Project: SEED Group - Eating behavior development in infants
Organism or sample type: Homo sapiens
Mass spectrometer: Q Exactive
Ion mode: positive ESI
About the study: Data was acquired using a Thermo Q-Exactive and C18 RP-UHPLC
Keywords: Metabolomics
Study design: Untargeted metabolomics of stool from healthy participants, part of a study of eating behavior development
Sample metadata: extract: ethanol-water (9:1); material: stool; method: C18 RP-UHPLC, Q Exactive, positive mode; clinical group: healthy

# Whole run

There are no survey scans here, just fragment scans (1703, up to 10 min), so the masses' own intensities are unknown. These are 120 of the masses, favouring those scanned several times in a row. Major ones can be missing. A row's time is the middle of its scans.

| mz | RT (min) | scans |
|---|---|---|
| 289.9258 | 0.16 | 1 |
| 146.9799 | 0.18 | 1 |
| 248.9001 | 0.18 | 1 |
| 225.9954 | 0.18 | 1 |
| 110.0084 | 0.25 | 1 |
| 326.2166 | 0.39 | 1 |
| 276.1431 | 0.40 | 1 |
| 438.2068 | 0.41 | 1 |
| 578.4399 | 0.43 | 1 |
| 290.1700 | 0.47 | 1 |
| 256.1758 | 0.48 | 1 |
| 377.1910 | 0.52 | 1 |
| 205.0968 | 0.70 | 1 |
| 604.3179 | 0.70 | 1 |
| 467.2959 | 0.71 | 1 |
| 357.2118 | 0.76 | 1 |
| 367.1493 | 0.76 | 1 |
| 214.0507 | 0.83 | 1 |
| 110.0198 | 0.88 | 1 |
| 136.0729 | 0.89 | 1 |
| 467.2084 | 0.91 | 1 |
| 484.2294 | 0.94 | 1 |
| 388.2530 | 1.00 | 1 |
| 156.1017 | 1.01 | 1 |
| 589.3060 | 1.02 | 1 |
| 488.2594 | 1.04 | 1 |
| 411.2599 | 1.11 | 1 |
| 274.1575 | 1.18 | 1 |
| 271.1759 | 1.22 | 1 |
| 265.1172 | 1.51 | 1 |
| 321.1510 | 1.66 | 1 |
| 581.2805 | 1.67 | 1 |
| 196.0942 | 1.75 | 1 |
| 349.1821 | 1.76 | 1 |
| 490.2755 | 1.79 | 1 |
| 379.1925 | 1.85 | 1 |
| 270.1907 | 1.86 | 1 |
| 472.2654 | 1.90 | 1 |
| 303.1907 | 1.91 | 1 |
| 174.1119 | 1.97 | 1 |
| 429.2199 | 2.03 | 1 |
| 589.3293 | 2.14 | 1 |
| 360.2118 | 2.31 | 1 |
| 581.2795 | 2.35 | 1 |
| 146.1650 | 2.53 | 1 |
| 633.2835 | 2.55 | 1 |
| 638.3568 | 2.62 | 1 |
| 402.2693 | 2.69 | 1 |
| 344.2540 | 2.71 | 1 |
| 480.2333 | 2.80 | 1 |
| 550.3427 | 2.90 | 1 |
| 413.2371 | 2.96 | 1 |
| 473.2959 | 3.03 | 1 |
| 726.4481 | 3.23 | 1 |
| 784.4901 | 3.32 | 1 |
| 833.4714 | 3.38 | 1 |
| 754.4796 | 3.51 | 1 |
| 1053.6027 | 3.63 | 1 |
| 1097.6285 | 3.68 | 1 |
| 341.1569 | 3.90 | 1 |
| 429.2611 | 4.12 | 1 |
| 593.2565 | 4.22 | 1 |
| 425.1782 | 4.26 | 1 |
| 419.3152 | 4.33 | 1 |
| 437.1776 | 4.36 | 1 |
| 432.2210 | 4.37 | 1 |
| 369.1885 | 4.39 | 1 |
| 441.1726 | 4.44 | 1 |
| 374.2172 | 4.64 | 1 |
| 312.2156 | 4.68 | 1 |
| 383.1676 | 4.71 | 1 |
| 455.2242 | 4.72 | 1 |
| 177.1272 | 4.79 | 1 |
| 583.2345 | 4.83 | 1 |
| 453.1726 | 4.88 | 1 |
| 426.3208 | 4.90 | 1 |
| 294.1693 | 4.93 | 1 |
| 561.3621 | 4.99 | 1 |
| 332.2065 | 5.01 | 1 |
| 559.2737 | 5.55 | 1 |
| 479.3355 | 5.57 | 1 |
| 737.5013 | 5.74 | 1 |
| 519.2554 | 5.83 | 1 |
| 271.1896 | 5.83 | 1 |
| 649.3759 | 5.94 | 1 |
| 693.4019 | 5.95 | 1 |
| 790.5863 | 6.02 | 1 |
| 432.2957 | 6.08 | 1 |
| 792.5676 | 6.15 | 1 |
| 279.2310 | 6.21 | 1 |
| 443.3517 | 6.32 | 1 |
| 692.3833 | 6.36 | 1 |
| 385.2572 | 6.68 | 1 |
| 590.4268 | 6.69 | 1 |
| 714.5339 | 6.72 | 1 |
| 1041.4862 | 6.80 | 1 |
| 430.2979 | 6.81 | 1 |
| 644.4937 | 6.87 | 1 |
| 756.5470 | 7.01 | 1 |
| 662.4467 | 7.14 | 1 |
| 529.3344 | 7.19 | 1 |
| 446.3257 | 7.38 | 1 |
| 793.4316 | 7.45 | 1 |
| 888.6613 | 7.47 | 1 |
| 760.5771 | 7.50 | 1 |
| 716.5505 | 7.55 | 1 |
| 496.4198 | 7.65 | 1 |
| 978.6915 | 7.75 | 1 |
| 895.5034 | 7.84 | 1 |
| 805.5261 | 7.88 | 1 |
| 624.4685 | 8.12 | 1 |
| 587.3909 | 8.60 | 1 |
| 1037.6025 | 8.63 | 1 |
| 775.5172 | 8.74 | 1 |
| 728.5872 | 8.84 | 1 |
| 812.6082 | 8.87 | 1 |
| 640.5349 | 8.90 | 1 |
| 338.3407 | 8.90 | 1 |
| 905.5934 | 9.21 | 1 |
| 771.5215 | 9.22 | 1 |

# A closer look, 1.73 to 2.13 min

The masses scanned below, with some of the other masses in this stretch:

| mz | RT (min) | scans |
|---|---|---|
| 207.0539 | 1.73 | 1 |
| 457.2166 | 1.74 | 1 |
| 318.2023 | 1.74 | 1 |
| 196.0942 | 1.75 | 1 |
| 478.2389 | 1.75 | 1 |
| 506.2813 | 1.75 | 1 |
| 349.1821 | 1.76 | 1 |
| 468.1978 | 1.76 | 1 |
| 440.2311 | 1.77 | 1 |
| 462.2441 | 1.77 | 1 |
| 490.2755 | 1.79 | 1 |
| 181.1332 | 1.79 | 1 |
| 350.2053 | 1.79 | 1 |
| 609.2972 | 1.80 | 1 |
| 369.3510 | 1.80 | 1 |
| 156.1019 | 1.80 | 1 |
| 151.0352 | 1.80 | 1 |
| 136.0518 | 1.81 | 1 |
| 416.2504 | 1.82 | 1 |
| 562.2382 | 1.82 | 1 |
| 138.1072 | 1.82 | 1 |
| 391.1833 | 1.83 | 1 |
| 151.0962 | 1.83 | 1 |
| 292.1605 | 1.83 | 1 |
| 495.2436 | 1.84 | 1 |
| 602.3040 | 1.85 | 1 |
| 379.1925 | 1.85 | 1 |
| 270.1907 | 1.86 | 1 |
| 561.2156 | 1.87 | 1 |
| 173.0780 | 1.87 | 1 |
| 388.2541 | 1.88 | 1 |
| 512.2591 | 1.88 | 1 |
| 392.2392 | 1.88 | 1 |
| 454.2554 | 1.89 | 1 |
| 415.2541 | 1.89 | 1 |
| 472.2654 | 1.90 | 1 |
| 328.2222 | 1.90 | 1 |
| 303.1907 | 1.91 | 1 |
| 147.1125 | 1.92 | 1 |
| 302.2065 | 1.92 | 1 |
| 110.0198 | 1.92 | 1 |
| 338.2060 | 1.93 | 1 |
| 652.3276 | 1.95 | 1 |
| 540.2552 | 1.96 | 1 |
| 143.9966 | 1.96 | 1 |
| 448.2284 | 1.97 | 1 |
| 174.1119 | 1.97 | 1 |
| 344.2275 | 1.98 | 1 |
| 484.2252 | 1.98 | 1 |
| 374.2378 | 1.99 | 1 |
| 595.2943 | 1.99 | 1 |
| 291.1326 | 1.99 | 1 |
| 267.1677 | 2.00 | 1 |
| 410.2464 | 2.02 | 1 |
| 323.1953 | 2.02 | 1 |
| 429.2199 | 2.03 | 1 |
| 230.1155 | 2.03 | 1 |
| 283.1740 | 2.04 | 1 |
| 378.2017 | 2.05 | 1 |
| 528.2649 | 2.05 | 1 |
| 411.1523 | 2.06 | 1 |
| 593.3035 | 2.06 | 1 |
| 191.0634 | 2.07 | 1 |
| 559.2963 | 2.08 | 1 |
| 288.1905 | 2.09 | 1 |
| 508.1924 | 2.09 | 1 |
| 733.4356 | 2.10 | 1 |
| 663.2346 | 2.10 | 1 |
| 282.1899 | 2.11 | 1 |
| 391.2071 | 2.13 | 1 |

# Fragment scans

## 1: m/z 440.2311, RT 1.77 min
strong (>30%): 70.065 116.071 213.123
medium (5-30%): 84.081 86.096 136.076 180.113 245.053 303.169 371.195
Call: By mass alone: 136.076 C8H10NO+, 116.071 C5H10NO2+, 86.096 C5H12N+, 84.081 C5H10N+, 70.065 C4H8N+. Commonly read as 86.096 (leucine or isoleucine immonium), 84.081 (lysine or pipecolate immonium), 70.065 (proline immonium), though other structures fit.

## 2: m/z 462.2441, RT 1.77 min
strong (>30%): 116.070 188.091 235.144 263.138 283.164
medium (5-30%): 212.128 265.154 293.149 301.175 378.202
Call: Likely formula C20H35N3O9 ([M+H]+, ion C20H36N3O9+). Estimated probability 0.88.
Peaks: 378.202 C19H28N3O5+ | 301.175 C14H25N2O5+ | 283.164 C14H23N2O4+ | 265.154 C14H21N2O3+ | 235.144 C13H19N2O2+ | 212.128 C11H18NO3+ | 188.091 C8H14NO4+ | 116.070 C5H10NO2+
Structure candidates for C20H35N3O9 [M+H]+, most likely first: 7% CC(C)CC(NC(=O)C(C)NCC(=O)C(O)C(O)C(O)CO)C(=O)N1CCCC1C(=O)O (in silico) | 5% CCC(C)C(NC(=O)C(C)NCC(=O)C(O)C(O)C(O)CO)C(=O)N1CCCC1C(=O)O (in silico) | 88% other

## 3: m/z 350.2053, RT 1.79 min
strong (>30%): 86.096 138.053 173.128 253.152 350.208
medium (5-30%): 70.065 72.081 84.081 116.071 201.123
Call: By mass alone: 116.071 C5H10NO2+, 86.096 C5H12N+, 84.081 C5H10N+, 72.081 C4H10N+, 70.065 C4H8N+. Commonly read as 86.096 (leucine or isoleucine immonium), 84.081 (lysine or pipecolate immonium), 70.065 (proline immonium), though other structures fit.

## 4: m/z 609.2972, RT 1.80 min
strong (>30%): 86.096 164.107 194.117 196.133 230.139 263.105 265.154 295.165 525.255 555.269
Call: Precursor loses 3 H2O to 555.269. By mass alone: 86.096 C5H12N+. Commonly read as 86.096 (leucine or isoleucine immonium), though other structures fit.

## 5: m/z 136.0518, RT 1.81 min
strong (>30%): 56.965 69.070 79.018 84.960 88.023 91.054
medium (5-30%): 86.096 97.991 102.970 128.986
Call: By mass alone: 91.054 C7H7+, 79.018 C5H3O+, 69.070 C5H9+. Commonly read as 91.054 (benzyl or tropylium), though other structures fit.

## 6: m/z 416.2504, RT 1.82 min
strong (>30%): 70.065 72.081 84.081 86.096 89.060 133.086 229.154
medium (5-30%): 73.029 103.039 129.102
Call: Likely formula C18H33N5O6 ([M+H]+, ion C18H34N5O6+). A better scan would help confirm this. Estimated probability 0.86.
Peaks: 229.154 C11H21N2O3+ | 129.102 C6H13N2O+ | 103.039 C4H7O3+ | 89.060 C4H9O2+ | 86.096 C5H12N+ | 84.081 C5H10N+ | 73.029 C3H5O2+ | 72.081 C4H10N+ | 70.065 C4H8N+

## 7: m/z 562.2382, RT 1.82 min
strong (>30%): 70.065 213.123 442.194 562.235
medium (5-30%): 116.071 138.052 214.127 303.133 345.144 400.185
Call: Likely formula C25H37N3O10 ([M+Na]+, ion C25H37N3NaO10+). Estimated probability 0.97. Likely class: Carboxylic acids and derivatives.
Peaks: 562.235 precursor | 442.194 C21H29N3NaO6+ | 303.133 C16H19N2O4+ | 213.123 C10H17N2O3+ | 138.052 C5H9NNaO2+ | 116.071 C5H10NO2+ | 70.065 C4H8N+
Structure candidates for C25H37N3O10 [M+Na]+, most likely first: 11% CC(C)C(NCC(=O)C(O)C(O)C(O)CO)C(=O)NC(Cc1ccc(O)cc1)C(=O)N1CCCC1C(=O)O (in silico) | 89% other

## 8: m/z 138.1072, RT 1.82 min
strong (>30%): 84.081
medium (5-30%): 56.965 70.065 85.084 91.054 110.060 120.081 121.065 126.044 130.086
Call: No confident match or formula.

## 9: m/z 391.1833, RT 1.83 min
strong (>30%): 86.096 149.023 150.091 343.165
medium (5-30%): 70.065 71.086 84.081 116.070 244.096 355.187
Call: Tentative composition C20H27N2O6+. Estimated probability 0.70.
Peaks: 343.165 C19H23N2O4+ | 244.096 C14H14NO3+ | 150.091 C9H12NO+ | 149.023 C8H5O3+ | 116.070 C5H10NO2+ | 86.096 C5H12N+ | 84.081 C5H10N+ | 71.086 C5H11+ | 70.065 C4H8N+

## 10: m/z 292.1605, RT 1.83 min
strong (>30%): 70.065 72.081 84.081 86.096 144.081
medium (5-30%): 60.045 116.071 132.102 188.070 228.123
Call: By mass alone: 86.096 C5H12N+, 84.081 C5H10N+, 72.081 C4H10N+, 70.065 C4H8N+, 60.045 C2H6NO+. Commonly read as 86.096 (leucine or isoleucine immonium), 84.081 (lysine or pipecolate immonium), 70.065 (proline immonium), though other structures fit.

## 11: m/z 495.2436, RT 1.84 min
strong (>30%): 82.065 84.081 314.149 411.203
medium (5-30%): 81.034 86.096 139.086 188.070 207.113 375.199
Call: Likely formula C23H34N4O8 ([M+H]+, ion C23H35N4O8+). Estimated probability 0.75. Likely class: Carboxylic acids and derivatives.
Peaks: 375.199 C16H29N3O7+• | 314.149 C17H20N3O3+ | 207.113 C11H15N2O2+ | 188.070 C11H10NO2+ | 139.086 C7H11N2O+ | 86.096 C5H12N+ | 84.081 C5H10N+ | 82.065 C5H8N+ | 81.034 C5H5O+

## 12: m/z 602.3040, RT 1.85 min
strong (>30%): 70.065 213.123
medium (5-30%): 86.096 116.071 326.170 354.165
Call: By mass alone: 116.071 C5H10NO2+, 86.096 C5H12N+, 70.065 C4H8N+. Commonly read as 86.096 (leucine or isoleucine immonium), 70.065 (proline immonium), though other structures fit.

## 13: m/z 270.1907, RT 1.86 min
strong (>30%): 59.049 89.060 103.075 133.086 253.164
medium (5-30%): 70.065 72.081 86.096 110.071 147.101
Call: Composition C11H28NO6+; not identified further. Estimated probability 1.00. Likely class: Organooxygen compounds.
Peaks: 253.164 C11H25O6+ | 147.101 C7H15O3+ | 103.075 C5H11O2+ | 89.060 C4H9O2+ | 59.049 C3H7O+

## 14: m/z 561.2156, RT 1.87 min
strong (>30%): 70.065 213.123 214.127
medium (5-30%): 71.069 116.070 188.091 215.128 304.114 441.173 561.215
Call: By mass alone: 116.070 C5H10NO2+, 70.065 C4H8N+. Commonly read as 70.065 (proline immonium), though other structures fit.

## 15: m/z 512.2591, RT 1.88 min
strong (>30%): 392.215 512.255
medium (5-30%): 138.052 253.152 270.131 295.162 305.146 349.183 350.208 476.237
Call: Likely formula C22H39N3O9 ([M+Na]+, ion C22H39N3NaO9+). Estimated probability 0.98. Likely class: Carboxylic acids and derivatives.
Peaks: 512.255 precursor | 305.146 C14H22N2NaO4+ | 295.162 C13H24N2NaO4+ | 253.152 C11H22N2NaO3+ | 138.052 C5H9NNaO2+

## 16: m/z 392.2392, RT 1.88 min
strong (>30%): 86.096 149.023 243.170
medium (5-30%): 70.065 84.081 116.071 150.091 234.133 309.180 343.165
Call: By mass alone: 116.071 C5H10NO2+, 86.096 C5H12N+, 84.081 C5H10N+, 70.065 C4H8N+. Commonly read as 86.096 (leucine or isoleucine immonium), 70.065 (proline immonium), though other structures fit.

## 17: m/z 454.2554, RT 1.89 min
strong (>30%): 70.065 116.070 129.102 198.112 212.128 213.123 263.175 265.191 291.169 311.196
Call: By mass alone: 116.070 C5H10NO2+, 70.065 C4H8N+. Commonly read as 70.065 (proline immonium), though other structures fit.

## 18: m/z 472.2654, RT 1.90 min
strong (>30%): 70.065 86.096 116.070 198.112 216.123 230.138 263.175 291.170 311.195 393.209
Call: By mass alone: 116.070 C5H10NO2+, 86.096 C5H12N+, 70.065 C4H8N+. Commonly read as 86.096 (leucine or isoleucine immonium), 70.065 (proline immonium), though other structures fit. Candidate ion formulas, none certain: C22H38N3O8+, score 0.09.

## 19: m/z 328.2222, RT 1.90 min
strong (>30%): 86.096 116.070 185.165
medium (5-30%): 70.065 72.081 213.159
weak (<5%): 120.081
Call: Likely formula C16H29N3O4 ([M+H]+, ion C16H30N3O4+). Estimated probability 0.99.
Peaks: 213.159 C11H21N2O2+ | 185.165 C10H21N2O+ | 120.081 C8H10N+ | 116.070 C5H10NO2+ | 86.096 C5H12N+ | 72.081 C4H10N+ | 70.065 C4H8N+
Structure candidates for C16H29N3O4 [M+H]+, most likely first: 10% Ile-Val-Pro, CCC(C)C(N)C(=O)NC(C(=O)N1CCCC1C(=O)O)C(C)C | 8% Val-Ile-Pro, CCC(C)C(NC(=O)C(N)C(C)C)C(=O)N1CCCC1C(=O)O | 6% Leu-Val-Pro, CC(C)CC(N)C(=O)NC(C(=O)N1CCCC1C(=O)O)C(C)C | 4% Val-Leu-Pro, CC(C)CC(NC(=O)C(N)C(C)C)C(=O)N1CCCC1C(=O)O | 72% other

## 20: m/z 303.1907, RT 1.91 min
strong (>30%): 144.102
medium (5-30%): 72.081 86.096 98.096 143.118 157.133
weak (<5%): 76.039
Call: Likely formula C14H26N2O5 ([M+H]+, ion C14H27N2O5+). Estimated probability 0.93.
Peaks: 157.133 C8H17N2O+ | 144.102 C7H14NO2+ | 143.118 C7H15N2O+ | 98.096 C6H12N+ | 86.096 C5H12N+ | 76.039 C2H6NO2+ | 72.081 C4H10N+

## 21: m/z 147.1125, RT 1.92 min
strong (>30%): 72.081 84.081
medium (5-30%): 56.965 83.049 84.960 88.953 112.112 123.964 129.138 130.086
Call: Composition C6H15N2O2+; not identified further. Estimated probability 0.99.
Peaks: 130.086 C6H12NO2+ | 84.081 C5H10N+ | 83.049 C5H7O+ | 72.081 C4H10N+

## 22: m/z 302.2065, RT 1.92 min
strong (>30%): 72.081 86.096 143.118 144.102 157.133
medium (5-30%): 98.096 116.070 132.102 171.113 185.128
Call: Likely formula C14H27N3O4 ([M+H]+, ion C14H28N3O4+). Estimated probability 0.95.
Peaks: 185.128 C9H17N2O2+ | 171.113 C8H15N2O2+ | 157.133 C8H17N2O+ | 144.102 C7H14NO2+ | 143.118 C7H15N2O+ | 132.102 C6H14NO2+ | 116.070 C5H10NO2+ | 98.096 C6H12N+ | 86.096 C5H12N+ | 72.081 C4H10N+

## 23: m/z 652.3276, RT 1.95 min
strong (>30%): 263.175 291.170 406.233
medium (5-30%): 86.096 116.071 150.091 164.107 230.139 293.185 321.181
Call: By mass alone: 116.071 C5H10NO2+, 86.096 C5H12N+. Commonly read as 86.096 (leucine or isoleucine immonium), though other structures fit.

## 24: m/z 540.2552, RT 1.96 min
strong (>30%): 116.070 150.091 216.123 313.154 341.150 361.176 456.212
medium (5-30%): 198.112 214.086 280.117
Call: Likely formula C25H37N3O10 ([M+H]+, ion C25H38N3O10+). Estimated probability 0.90. Likely class: Carboxylic acids and derivatives.
Peaks: 456.212 C24H30N3O6+ | 361.176 C19H25N2O5+ | 313.154 C18H21N2O3+ | 280.117 C14H18NO5+ | 216.123 C10H18NO4+ | 214.086 C13H12NO2+ | 198.112 C10H16NO3+ | 150.091 C9H12NO+ | 116.070 C5H10NO2+
Structure candidates for C25H37N3O10 [M+H]+, most likely first: 11% CC(C)C(NCC(=O)C(O)C(O)C(O)CO)C(=O)NC(Cc1ccc(O)cc1)C(=O)N1CCCC1C(=O)O (in silico) | 6% CC(C)C(NC(=O)C(Cc1ccc(O)cc1)NCC(=O)C(O)C(O)C(O)CO)C(=O)N1CCCC1C(=O)O (in silico) | 83% other

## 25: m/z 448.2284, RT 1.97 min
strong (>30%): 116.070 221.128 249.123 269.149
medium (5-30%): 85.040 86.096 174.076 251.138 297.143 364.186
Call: Likely formula C19H33N3O9 ([M+H]+, ion C19H34N3O9+). Estimated probability 0.80.
Peaks: 364.186 C18H26N3O5+ | 297.143 C14H21N2O5+ | 269.149 C13H21N2O4+ | 251.138 C13H19N2O3+ | 221.128 C12H17N2O2+ | 174.076 C7H12NO4+ | 116.070 C5H10NO2+ | 86.096 C5H12N+ | 85.040 C3H5N2O+
Structure candidates for C19H33N3O9 [M+H]+, most likely first: 12% CC(C)CC(NC(=O)CNCC(=O)C(O)C(O)C(O)CO)C(=O)N1CCCC1C(=O)O (in silico) | 5% CCC(C)C(NC(=O)CNCC(=O)C(O)C(O)C(O)CO)C(=O)N1CCCC1C(=O)O (in silico) | 83% other

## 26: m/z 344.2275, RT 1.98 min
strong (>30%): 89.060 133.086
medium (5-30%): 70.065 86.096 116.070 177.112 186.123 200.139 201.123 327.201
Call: Composition C14H34NO8+; not identified further. Estimated probability 1.00.
Peaks: 327.201 C14H31O8+ | 177.112 C8H17O4+ | 89.060 C4H9O2+

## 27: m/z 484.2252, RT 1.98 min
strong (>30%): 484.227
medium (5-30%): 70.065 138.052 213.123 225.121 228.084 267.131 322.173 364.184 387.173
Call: Likely formula C20H35N3O9 ([M+Na]+, ion C20H35N3NaO9+). Estimated probability 0.83.
Peaks: 484.227 precursor | 387.173 C15H28N2NaO8+ | 322.173 C14H25N3NaO4+ | 267.131 C11H20N2NaO4+ | 228.084 C8H15NNaO5+ | 225.121 C9H18N2NaO3+ | 213.123 C10H17N2O3+ | 138.052 C5H9NNaO2+ | 70.065 C4H8N+
Structure candidates for C20H35N3O9 [M+Na]+, most likely first: 11% CC(C)CC(NC(=O)C(C)NCC(=O)C(O)C(O)C(O)CO)C(=O)N1CCCC1C(=O)O (in silico) | 89% other

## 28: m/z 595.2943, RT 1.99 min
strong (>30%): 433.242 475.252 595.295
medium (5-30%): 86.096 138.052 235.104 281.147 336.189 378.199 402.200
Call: Likely formula C26H44N4O10 ([M+Na]+, ion C26H44N4NaO10+). Estimated probability 0.95.
Peaks: 595.295 precursor | 433.242 C20H34N4NaO5+ | 402.200 C19H29N3NaO5+ | 378.199 C17H29N3NaO5+ | 336.189 C15H27N3NaO4+ | 138.052 C5H9NNaO2+ | 86.096 C5H12N+

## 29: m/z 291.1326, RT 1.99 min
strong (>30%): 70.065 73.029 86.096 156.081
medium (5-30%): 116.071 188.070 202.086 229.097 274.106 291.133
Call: Probably not a sample metabolite as such: calcium adduct ion, CaC9H23N4O4+. Estimated probability 0.52.

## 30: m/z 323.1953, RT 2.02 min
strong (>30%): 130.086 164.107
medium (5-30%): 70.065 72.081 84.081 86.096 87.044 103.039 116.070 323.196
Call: Composition C17H27N2O4+; not identified further. Estimated probability 0.97.
Peaks: 323.196 precursor | 164.107 C10H14NO+ | 130.086 C6H12NO2+ | 116.070 C5H10NO2+ | 103.039 C4H7O3+ | 87.044 C4H7O2+ | 86.096 C5H12N+ | 84.081 C5H10N+ | 72.081 C4H10N+ | 70.065 C4H8N+

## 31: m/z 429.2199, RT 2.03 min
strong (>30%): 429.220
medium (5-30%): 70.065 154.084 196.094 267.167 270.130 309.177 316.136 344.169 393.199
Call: Likely formula C18H34N2O8 ([M+Na]+, ion C18H34N2NaO8+). Estimated probability 0.94.
Peaks: 429.220 precursor | 316.136 C12H23NNaO7+ | 309.177 C14H26N2NaO4+ | 270.130 C11H21NNaO5+ | 267.167 C12H24N2NaO3+ | 196.094 C8H15NNaO3+ | 154.084 C6H13NNaO2+ | 70.065 C4H8N+

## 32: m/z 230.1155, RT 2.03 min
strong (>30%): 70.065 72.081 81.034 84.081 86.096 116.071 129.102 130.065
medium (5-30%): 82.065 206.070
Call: Tentative composition C14H16NO2+. A better scan would help confirm this. Estimated probability 0.73.
Peaks: 130.065 C9H8N+ | 116.071 C5H10NO2+ | 84.081 C5H10N+ | 82.065 C5H8N+ | 81.034 C5H5O+ | 72.081 C4H10N+ | 70.065 C4H8N+

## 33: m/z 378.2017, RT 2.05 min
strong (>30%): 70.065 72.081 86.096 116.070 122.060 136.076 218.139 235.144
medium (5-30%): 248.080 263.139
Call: By mass alone: 116.070 C5H10NO2+, 86.096 C5H12N+, 72.081 C4H10N+, 70.065 C4H8N+. Commonly read as 86.096 (leucine or isoleucine immonium), 70.065 (proline immonium), though other structures fit. Candidate ion formulas, none certain: C19H28N3O5+, score 0.29.

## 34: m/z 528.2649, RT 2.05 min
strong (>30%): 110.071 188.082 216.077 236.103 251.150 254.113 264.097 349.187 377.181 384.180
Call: Likely formula C23H37N5O9 ([M+H]+, ion C23H38N5O9+). Estimated probability 0.91. Likely class: Carboxylic acids and derivatives.
Peaks: 264.097 C12H14N3O4+ | 254.113 C11H16N3O4+ | 236.103 C11H14N3O3+ | 216.077 C11H10N3O2+ | 188.082 C10H10N3O+ | 110.071 C5H8N3+
Structure candidates for C23H37N5O9 [M+H]+, most likely first: 15% CC(C)CC(NC(=O)C(Cc1cnc[nH]1)NCC(=O)C(O)C(O)C(O)CO)C(=O)N1CCCC1C(=O)O (in silico) | 5% CCC(C)C(NC(=O)C(Cc1cnc[nH]1)NCC(=O)C(O)C(O)C(O)CO)C(=O)N1CCCC1C(=O)O (in silico) | 80% other

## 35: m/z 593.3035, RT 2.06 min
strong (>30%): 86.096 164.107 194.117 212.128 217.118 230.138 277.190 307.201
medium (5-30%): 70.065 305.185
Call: By mass alone: 86.096 C5H12N+, 70.065 C4H8N+. Commonly read as 86.096 (leucine or isoleucine immonium), 70.065 (proline immonium), though other structures fit.

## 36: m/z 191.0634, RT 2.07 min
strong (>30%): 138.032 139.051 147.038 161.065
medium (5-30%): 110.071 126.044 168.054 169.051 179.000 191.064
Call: Not annotated.

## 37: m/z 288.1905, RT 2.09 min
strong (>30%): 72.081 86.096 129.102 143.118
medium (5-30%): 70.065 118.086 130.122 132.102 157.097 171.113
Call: Likely formula C13H25N3O4 ([M+H]+, ion C13H26N3O4+). Estimated probability 0.96. Likely class: Carboxylic acids and derivatives.
Peaks: 171.113 C8H15N2O2+ | 157.097 C7H13N2O2+ | 143.118 C7H15N2O+ | 132.102 C6H14NO2+ | 130.122 C7H16NO+ | 129.102 C6H13N2O+ | 118.086 C5H12NO2+ | 86.096 C5H12N+ | 72.081 C4H10N+ | 70.065 C4H8N+
Structure candidates for C13H25N3O4 [M+H]+, most likely first: 32% Gly-Val-Leu, CC(C)CC(NC(=O)C(NC(=O)CN)C(C)C)C(=O)O | 7% Gly-Val-Ile, CCC(C)C(NC(=O)C(NC(=O)CN)C(C)C)C(=O)O | 61% other

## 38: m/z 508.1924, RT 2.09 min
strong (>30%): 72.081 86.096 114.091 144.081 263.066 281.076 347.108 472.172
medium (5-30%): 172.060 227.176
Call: Precursor loses 2 H2O to 472.172. By mass alone: 144.081 C10H10N+, 86.096 C5H12N+, 72.081 C4H10N+. Commonly read as 86.096 (leucine or isoleucine immonium), though other structures fit.

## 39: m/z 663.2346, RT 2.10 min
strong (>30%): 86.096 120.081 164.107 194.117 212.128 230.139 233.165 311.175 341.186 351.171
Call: By mass alone: 120.081 C8H10N+, 86.096 C5H12N+. Commonly read as 120.081 (phenylalanine immonium), 86.096 (leucine or isoleucine immonium), though other structures fit. Candidate ion formulas, none certain: C26H39N4O16+, score 0.16.

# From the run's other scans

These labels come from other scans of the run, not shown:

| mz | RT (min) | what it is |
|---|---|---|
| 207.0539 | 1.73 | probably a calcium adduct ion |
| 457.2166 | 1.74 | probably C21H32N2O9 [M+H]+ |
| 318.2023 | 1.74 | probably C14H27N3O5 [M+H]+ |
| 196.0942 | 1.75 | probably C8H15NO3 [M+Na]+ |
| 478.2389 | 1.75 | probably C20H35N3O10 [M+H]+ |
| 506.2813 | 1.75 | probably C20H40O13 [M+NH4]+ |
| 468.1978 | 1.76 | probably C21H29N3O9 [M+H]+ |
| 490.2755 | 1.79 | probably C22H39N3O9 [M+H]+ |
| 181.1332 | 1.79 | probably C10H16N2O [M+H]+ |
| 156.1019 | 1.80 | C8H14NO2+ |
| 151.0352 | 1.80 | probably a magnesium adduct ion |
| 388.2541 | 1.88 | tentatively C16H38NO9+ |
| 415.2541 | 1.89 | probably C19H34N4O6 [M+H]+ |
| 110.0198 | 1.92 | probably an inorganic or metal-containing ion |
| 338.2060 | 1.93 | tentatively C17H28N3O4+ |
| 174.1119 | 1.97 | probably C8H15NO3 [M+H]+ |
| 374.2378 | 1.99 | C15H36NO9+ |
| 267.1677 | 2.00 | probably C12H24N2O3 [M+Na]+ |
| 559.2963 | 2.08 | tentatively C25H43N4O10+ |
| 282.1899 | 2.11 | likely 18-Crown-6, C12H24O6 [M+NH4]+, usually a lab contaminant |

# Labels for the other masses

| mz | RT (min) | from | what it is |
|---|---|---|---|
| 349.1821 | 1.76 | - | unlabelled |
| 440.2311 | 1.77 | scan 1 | unlabelled |
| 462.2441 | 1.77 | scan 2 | probably C20H35N3O9 [M+H]+ |
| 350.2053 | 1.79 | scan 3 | unlabelled |
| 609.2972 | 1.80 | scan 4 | unlabelled |
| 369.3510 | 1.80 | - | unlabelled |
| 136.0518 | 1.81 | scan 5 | unlabelled |
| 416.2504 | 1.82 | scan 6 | probably C18H33N5O6 [M+H]+ |
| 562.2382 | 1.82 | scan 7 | probably C25H37N3O10 [M+Na]+ |
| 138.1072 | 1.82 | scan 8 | unlabelled |
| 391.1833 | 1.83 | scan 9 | tentatively C20H27N2O6+ |
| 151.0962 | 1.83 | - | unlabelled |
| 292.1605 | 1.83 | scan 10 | unlabelled |
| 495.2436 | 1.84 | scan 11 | probably C23H34N4O8 [M+H]+ |
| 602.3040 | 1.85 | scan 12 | unlabelled |
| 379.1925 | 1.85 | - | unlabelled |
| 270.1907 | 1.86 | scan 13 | C11H28NO6+ |
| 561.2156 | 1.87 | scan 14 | unlabelled |
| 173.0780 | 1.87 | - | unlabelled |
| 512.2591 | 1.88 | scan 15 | probably C22H39N3O9 [M+Na]+ |
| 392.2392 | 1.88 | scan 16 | unlabelled |
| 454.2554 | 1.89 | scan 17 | unlabelled |
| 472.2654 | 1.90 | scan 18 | unlabelled |
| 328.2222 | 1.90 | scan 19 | probably C16H29N3O4 [M+H]+ |
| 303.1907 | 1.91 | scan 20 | probably C14H26N2O5 [M+H]+ |
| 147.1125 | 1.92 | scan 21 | C6H15N2O2+ |
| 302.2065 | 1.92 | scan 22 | probably C14H27N3O4 [M+H]+ |
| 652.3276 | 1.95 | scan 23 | unlabelled |
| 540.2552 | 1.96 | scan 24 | probably C25H37N3O10 [M+H]+ |
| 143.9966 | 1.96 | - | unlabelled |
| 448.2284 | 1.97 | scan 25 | probably C19H33N3O9 [M+H]+ |
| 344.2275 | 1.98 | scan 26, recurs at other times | C14H34NO8+ (perhaps background, or a peak's tail) |
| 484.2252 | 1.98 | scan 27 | probably C20H35N3O9 [M+Na]+ |
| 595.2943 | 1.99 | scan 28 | probably C26H44N4O10 [M+Na]+ |
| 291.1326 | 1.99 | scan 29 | probably a calcium adduct ion |
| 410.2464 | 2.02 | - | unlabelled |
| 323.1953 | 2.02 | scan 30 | C17H27N2O4+ |
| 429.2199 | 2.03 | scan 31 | probably C18H34N2O8 [M+Na]+ |
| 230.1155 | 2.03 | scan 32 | tentatively C14H16NO2+ |
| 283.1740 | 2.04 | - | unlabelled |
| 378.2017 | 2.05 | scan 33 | unlabelled |
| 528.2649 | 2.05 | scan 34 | probably C23H37N5O9 [M+H]+ |
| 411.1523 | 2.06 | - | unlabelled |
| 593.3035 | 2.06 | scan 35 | unlabelled |
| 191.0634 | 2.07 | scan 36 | unlabelled |
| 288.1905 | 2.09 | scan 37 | probably C13H25N3O4 [M+H]+ |
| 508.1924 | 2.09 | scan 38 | unlabelled |
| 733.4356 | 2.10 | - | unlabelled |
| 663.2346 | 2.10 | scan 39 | unlabelled |
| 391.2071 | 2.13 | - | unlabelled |